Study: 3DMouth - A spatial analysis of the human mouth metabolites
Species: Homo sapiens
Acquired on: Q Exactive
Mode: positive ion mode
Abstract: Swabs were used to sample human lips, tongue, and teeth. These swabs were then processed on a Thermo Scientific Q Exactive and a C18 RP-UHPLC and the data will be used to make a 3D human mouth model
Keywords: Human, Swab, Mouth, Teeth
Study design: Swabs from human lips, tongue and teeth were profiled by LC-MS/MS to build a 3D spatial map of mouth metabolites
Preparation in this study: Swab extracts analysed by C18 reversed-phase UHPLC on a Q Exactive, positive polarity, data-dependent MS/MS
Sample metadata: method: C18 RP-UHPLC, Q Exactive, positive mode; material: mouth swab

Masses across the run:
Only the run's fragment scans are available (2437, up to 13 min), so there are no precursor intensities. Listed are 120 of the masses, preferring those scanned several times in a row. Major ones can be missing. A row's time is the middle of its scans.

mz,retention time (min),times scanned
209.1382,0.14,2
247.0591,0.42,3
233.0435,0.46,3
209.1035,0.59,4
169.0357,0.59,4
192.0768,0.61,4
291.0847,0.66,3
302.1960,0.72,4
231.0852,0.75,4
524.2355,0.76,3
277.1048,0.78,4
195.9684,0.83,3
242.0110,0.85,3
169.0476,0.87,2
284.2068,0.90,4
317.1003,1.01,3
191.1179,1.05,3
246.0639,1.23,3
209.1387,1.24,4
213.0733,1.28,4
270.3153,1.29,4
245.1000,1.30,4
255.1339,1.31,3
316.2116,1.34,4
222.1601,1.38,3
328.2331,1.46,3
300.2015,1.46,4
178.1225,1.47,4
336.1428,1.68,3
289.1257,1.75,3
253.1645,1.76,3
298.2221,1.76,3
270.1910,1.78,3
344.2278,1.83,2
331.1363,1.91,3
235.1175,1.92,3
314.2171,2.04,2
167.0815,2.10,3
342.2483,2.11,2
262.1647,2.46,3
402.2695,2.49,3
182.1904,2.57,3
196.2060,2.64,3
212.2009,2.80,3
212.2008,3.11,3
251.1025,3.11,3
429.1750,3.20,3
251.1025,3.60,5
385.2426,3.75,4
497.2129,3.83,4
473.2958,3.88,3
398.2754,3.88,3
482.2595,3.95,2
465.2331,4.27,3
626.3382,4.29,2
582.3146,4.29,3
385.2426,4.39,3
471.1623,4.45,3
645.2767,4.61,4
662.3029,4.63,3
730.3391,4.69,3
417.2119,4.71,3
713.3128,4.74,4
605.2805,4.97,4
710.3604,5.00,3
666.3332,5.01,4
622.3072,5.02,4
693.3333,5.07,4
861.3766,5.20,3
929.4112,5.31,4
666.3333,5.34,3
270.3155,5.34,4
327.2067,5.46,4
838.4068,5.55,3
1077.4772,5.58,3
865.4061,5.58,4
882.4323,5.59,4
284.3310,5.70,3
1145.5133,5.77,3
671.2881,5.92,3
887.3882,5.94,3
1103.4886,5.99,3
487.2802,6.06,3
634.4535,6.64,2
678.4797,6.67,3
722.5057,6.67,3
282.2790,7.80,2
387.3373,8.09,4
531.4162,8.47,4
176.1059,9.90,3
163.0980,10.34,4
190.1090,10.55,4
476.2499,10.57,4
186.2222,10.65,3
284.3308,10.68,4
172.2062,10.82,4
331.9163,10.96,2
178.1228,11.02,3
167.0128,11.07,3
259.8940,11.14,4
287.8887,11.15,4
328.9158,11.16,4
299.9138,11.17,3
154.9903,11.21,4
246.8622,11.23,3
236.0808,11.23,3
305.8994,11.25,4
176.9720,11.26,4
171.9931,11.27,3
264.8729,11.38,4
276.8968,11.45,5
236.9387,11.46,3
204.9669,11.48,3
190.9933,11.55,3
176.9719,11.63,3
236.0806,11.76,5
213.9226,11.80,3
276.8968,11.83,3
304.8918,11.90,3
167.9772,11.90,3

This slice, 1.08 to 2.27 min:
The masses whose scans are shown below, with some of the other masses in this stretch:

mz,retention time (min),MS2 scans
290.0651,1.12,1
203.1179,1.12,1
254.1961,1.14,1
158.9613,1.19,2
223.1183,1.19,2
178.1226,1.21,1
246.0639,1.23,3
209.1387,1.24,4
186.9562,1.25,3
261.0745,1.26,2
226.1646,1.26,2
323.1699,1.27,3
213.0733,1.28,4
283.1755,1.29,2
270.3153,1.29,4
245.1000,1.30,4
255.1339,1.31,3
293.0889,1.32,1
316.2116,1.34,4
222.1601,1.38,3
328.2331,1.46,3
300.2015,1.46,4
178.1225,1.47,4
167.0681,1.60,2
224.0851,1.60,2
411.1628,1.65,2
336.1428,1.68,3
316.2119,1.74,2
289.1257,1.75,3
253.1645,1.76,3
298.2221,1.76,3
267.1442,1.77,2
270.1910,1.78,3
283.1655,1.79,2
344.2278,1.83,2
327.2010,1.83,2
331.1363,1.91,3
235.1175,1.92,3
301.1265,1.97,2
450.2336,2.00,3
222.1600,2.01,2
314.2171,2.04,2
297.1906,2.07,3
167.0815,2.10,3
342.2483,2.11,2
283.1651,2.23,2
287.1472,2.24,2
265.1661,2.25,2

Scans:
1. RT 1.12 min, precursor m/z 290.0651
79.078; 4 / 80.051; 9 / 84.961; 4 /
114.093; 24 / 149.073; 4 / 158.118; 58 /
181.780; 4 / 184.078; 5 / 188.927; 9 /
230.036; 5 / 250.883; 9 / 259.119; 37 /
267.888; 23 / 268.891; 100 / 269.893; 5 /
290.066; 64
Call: Low-mass fragments fit 80.051 C5H6N+.

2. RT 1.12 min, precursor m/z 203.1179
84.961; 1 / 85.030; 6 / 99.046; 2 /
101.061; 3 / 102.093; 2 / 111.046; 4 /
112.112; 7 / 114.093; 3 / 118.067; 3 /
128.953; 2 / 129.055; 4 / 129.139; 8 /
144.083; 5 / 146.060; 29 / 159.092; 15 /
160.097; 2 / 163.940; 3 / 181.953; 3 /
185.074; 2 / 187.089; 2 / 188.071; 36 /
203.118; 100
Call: The ion is C12H15N2O+. A better scan would help confirm this.

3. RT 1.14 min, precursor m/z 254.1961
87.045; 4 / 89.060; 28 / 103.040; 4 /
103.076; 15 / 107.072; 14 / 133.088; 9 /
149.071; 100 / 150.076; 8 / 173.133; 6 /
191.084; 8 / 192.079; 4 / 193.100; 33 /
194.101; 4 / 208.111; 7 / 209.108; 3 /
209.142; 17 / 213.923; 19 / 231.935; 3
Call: Ion formula probably C11H28NO5+. A better scan would help confirm this. Much of the strong signal is not assigned to this ion.

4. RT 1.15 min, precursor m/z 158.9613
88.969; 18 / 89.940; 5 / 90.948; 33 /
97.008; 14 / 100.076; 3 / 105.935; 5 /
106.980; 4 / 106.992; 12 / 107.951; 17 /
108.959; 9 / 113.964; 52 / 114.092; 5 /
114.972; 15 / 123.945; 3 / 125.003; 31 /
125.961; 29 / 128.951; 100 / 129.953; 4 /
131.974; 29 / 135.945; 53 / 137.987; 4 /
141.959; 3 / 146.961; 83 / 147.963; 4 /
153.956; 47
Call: Likely salt cluster ion.

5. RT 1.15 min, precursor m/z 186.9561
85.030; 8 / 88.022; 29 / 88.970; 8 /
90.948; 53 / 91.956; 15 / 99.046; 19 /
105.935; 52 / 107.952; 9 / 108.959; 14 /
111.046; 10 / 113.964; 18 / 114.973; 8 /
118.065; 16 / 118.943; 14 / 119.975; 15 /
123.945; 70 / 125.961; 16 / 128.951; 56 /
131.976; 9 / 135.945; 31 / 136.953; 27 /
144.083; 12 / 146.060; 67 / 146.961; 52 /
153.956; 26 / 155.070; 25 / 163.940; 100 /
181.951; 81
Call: Likely inorganic or metal-containing ion.

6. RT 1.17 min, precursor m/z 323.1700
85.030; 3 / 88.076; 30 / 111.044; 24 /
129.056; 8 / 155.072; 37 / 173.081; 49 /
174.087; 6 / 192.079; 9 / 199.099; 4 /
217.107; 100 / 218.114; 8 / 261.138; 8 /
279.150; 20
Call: [M+H]+ of C14H26O8; best candidate, uncertain: bis[2-(2-hydroxyethoxy)ethyl] hexanedioate, O=C(CCCCC(=O)OCCOCCO)OCCOCCO.
Peak formulas, by exact mass: 217.107 C10H17O5+ | 129.056 C6H9O3+ | 111.044 C6H7O2+
Possible structures for C14H26O8 [M+H]+ (probability): 0.64 bis[2-(2-hydroxyethoxy)ethyl] hexanedioate, O=C(CCCCC(=O)OCCOCCO)OCCOCCO | 0.36 not listed

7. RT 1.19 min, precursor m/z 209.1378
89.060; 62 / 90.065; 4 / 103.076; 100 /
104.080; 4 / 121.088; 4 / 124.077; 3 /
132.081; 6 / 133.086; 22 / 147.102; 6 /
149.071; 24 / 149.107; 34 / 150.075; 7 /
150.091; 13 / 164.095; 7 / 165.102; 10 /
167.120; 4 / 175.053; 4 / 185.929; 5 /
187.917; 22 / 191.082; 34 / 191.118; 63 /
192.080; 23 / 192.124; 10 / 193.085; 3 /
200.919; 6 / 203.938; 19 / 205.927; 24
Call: [M+H]+ of C9H20O5, probably COCCOCCOCCOCCO. Much of the strong signal is not assigned to this ion.

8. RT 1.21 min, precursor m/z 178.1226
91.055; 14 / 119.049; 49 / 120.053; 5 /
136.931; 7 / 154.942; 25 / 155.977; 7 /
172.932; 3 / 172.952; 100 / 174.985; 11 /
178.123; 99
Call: Ion formula probably C11H16NO+.

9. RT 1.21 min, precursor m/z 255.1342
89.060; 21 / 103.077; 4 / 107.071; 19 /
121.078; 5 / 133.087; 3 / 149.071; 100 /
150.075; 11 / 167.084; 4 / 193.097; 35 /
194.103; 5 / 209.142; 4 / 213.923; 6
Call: Tentatively Cc1ccc(NC(=O)OCCOCCO)cc1N or a related isomer (C12H18N2O4, [M+H]+).
Peak formulas, by exact mass: 193.097 C10H13N2O2+ loss of C2H6O2 | 167.084 C8H11N2O2+ loss of C4H8O2 | 149.071 C8H9N2O+ | 121.078 C7H9N2+ | 107.071 C4H11O3+ | 103.077 C5H11O2+ | 89.060 C4H9O2+
Possible structures for C12H18N2O4 [M+H]+ (probability): 0.39 Cc1ccc(NC(=O)OCCOCCO)cc1N | 0.21 Cc1ccc(N)cc1NC(=O)OCCOCCO | 0.15 Cc1c(N)cccc1NC(=O)OCCOCCO | 0.25 not listed

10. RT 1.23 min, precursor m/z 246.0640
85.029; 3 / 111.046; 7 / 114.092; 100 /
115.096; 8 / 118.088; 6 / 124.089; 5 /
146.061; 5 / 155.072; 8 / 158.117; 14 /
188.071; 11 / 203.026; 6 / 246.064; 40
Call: Low-mass fragments fit 118.088 C5H12NO2+, 111.046 C6H7O2+.

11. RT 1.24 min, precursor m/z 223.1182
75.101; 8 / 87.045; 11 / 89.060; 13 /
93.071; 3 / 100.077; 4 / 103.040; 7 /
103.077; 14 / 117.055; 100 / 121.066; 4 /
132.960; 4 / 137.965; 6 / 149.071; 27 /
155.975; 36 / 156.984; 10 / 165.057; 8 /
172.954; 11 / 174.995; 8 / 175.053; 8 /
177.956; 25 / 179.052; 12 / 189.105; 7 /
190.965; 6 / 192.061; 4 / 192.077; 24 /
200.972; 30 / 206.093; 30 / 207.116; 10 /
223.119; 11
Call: The ion is C9H19O6+. A better scan would help confirm this.

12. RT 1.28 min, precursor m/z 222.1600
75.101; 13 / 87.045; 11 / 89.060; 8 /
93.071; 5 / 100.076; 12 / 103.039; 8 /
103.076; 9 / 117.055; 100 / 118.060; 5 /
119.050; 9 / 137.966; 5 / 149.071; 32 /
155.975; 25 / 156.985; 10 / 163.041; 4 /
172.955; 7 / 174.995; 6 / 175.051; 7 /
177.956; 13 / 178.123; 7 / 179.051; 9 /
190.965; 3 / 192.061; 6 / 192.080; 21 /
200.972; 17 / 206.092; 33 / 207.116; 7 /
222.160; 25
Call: C12H20N3O+; most likely C12H19N3O as [M+H]+. No structure assigned. Much of the strong signal is not assigned to this ion.

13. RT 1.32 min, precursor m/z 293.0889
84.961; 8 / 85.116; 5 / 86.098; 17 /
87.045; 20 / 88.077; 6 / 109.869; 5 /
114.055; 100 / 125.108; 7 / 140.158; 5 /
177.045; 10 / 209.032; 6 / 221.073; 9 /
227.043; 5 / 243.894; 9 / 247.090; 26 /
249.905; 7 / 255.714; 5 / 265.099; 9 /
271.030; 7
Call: Elutes with scan 9, and the two masses fit one molecule, C12H18N2O4, as [M+H]+ there and [M+K]+ here. The ion is then C12H18KN2O4+.
Peak formulas, by exact mass: 227.043 C7H12KN2O4+ loss of C5H6 | 209.032 C7H10KN2O3+ loss of C5H8O | 125.108 C7H13N2+ | 114.055 C5H8NO2+ | 88.077 C4H10NO+ | 87.045 C4H7O2+ | 86.098 C5H12N+

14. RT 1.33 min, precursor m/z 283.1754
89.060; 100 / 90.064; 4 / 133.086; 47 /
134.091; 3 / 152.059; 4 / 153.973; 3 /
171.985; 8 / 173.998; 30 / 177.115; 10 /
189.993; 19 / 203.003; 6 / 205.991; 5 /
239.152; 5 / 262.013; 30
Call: [M+H]+ of C12H26O7; best candidate, uncertain: Hexaethylene glycol, OCCOCCOCCOCCOCCOCCO. Class: Organooxygen compounds.
Peak formulas, by exact mass: 89.060 C4H9O2+
Possible structures for C12H26O7 [M+H]+ (probability): 0.69 Hexaethylene glycol, OCCOCCOCCOCCOCCOCCO | 0.31 not listed

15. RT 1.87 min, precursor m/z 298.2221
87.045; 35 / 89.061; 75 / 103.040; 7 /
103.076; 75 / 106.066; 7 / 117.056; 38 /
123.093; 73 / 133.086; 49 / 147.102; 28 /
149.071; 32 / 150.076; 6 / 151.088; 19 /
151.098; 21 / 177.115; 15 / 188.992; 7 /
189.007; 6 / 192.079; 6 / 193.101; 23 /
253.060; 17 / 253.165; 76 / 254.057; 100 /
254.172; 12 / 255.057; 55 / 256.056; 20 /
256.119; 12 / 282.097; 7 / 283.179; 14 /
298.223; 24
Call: Ion formula probably C13H32NO6+. A better scan would help confirm this.
Peak formulas, by exact mass: 298.223 C13H32NO6+ (precursor) | 253.165 C11H25O6+ loss of C2H7N | 151.098 C6H15O4+ | 147.102 C7H15O3+ | 117.056 C5H9O3+ | 103.076 C5H11O2+ | 103.040 C4H7O3+ | 89.061 C4H9O2+ | 87.045 C4H7O2+

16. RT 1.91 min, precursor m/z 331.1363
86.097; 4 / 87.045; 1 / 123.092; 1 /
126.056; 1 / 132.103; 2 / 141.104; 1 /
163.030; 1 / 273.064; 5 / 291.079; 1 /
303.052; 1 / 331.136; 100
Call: Low-mass fragments fit 141.104 C7H13N2O+, 132.103 C6H14NO2+, 123.092 C7H11N2+, 87.045 C4H7O2+, 86.097 C5H12N+. Often a marker: 86.097 (leucine or isoleucine immonium); isomers are possible.

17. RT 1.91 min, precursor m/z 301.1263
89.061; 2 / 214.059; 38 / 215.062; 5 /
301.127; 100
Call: C13H18N4NaO3+; most likely C13H18N4O3 as [M+Na]+. No structure assigned. This ion alone may not settle the call.
Peak formulas, by exact mass: 301.127 C13H18N4NaO3+ (precursor) | 214.059 C9H9N3NaO2+ loss of C4H9NO

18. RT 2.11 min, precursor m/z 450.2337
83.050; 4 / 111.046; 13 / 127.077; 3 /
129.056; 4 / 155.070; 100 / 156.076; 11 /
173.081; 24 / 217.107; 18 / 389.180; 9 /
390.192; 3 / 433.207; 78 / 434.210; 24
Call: [M+NH4]+ of C20H32O10, probably 1,4,7,14,17,20-hexaoxacyclohexacosane-8,13,21,26-tetrone, O=C1CCCCC(=O)OCCOCCOC(=O)CCCCC(=O)OCCOCCO1.
Peak formulas, by exact mass: 433.207 C20H33O10+ loss of NH3 | 389.180 C18H29O9+ loss of C2H7NO | 217.107 C10H17O5+ | 111.046 C6H7O2+ | 83.050 C5H7O+
Possible structures for C20H32O10 [M+NH4]+ (probability): 0.74 1,4,7,14,17,20-hexaoxacyclohexacosane-8,13,21,26-tetrone, O=C1CCCCC(=O)OCCOCCOC(=O)CCCCC(=O)OCCOCCO1 | 0.26 not listed

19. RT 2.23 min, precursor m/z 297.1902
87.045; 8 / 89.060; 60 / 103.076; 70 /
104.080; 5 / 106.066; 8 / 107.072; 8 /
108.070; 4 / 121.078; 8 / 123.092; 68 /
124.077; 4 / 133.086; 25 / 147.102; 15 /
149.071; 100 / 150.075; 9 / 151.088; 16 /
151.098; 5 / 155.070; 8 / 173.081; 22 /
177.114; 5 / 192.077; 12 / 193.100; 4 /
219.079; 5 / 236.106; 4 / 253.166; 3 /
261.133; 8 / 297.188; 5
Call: The ion is C13H29O7+. This ion alone may not settle the call. Much of the strong signal is not assigned to this ion.

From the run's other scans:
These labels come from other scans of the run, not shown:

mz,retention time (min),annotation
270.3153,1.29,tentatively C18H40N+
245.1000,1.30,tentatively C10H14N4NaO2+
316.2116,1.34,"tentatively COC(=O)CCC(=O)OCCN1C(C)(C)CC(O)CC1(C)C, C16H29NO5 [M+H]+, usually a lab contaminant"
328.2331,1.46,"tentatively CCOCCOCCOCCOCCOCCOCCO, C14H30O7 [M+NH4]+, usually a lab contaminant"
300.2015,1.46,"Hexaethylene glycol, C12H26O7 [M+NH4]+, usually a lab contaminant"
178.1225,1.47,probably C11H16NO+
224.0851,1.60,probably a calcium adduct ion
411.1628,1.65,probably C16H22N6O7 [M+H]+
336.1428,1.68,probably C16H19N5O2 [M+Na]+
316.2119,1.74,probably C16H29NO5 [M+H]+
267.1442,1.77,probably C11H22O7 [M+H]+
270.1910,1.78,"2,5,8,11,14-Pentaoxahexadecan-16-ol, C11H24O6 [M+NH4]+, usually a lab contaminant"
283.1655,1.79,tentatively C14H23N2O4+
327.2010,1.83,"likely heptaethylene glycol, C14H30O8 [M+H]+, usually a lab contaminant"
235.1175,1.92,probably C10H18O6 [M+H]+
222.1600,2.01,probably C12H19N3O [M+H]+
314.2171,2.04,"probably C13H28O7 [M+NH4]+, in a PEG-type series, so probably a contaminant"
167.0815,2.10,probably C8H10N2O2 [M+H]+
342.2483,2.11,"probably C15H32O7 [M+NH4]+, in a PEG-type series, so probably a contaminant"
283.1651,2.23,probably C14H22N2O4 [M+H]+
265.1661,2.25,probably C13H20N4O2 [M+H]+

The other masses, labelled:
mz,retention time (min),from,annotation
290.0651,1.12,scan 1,unassigned
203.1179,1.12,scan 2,probably C12H15N2O+
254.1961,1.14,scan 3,tentatively C11H28NO5+ (the spectrum may be mixed)
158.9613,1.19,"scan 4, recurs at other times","probably a salt cluster ion (perhaps background, or a peak's tail)"
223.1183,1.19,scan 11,probably C9H19O6+
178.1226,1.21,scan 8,tentatively C11H16NO+
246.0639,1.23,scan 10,unassigned
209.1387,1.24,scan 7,"likely COCCOCCOCCOCCO, C9H20O5 [M+H]+ (the spectrum may be mixed), usually a lab contaminant"
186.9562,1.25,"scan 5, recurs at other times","probably an inorganic or metal-containing ion (perhaps background, or a peak's tail)"
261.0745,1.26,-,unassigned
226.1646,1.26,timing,"probably [M+NH4]+ of the molecule that gives 209.1387 (likely COCCOCCOCCOCCO), usually a lab contaminant"
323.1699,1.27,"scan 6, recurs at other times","tentatively bis[2-(2-hydroxyethoxy)ethyl] hexanedioate, C14H26O8 [M+H]+, usually a lab contaminant (perhaps background, or a peak's tail)"
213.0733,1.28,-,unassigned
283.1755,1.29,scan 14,"tentatively Hexaethylene glycol, C12H26O7 [M+H]+, usually a lab contaminant"
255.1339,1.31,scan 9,"tentatively Cc1ccc(NC(=O)OCCOCCO)cc1N or an isomer, C12H18N2O4 [M+H]+"
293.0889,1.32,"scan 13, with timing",probably [M+K]+ of the molecule that gives 255.1339 (tentatively Cc1ccc(NC(=O)OCCOCCO)cc1N or an isomer)
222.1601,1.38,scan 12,probably C12H19N3O [M+H]+ (the spectrum may be mixed)
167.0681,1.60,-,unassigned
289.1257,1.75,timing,probably [M+Na]+ of the molecule that gives 267.1442 (C11H22O7)
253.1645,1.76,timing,"probably [M+H]+ of the molecule that gives 270.1910 (2,5,8,11,14-Pentaoxahexadecan-16-ol), usually a lab contaminant"
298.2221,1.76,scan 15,"tentatively C13H32NO6+, in a PEG-type series, so probably a contaminant"
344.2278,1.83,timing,"probably [M+NH4]+ of the molecule that gives 327.2010 (likely heptaethylene glycol), usually a lab contaminant"
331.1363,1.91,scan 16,unassigned
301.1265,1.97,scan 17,probably C13H18N4O3 [M+Na]+
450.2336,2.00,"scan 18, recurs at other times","likely 1,4,7,14,17,20-hexaoxacyclohexacosane-8,13,21,26-tetrone, C20H32O10 [M+NH4]+, usually a lab contaminant (perhaps background, or a peak's tail)"
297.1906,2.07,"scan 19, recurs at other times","probably C13H29O7+ (the spectrum may be mixed) (perhaps background, or a peak's tail)"
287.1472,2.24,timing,probably [M+Na]+ of the molecule that gives 265.1661 (C13H20N4O2)

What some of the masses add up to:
- At 1.24 min, 2 masses probably come from one molecule, likely COCCOCCOCCOCCO (C9H20O5), usually a lab contaminant: 209.1387 [M+H]+ and 226.1646 [M+NH4]+.
- At 1.31 min, 2 masses probably come from one molecule, tentatively Cc1ccc(NC(=O)OCCOCCO)cc1N or an isomer (C12H18N2O4): 255.1339 [M+H]+ and 293.0889 [M+K]+.
- At 1.77 min, 2 masses probably come from one molecule, C11H22O7: 267.1442 [M+H]+ and 289.1257 [M+Na]+.
- At 1.78 min, 2 masses probably come from one molecule, 2,5,8,11,14-Pentaoxahexadecan-16-ol (C11H24O6), usually a lab contaminant: 270.1910 [M+NH4]+ and 253.1645 [M+H]+.
- At 1.83 min, 2 masses probably come from one molecule, likely heptaethylene glycol (C14H30O8), usually a lab contaminant: 327.2010 [M+H]+ and 344.2278 [M+NH4]+.
- At 2.25 min, 2 masses probably come from one molecule, C13H20N4O2: 265.1661 [M+H]+ and 287.1472 [M+Na]+.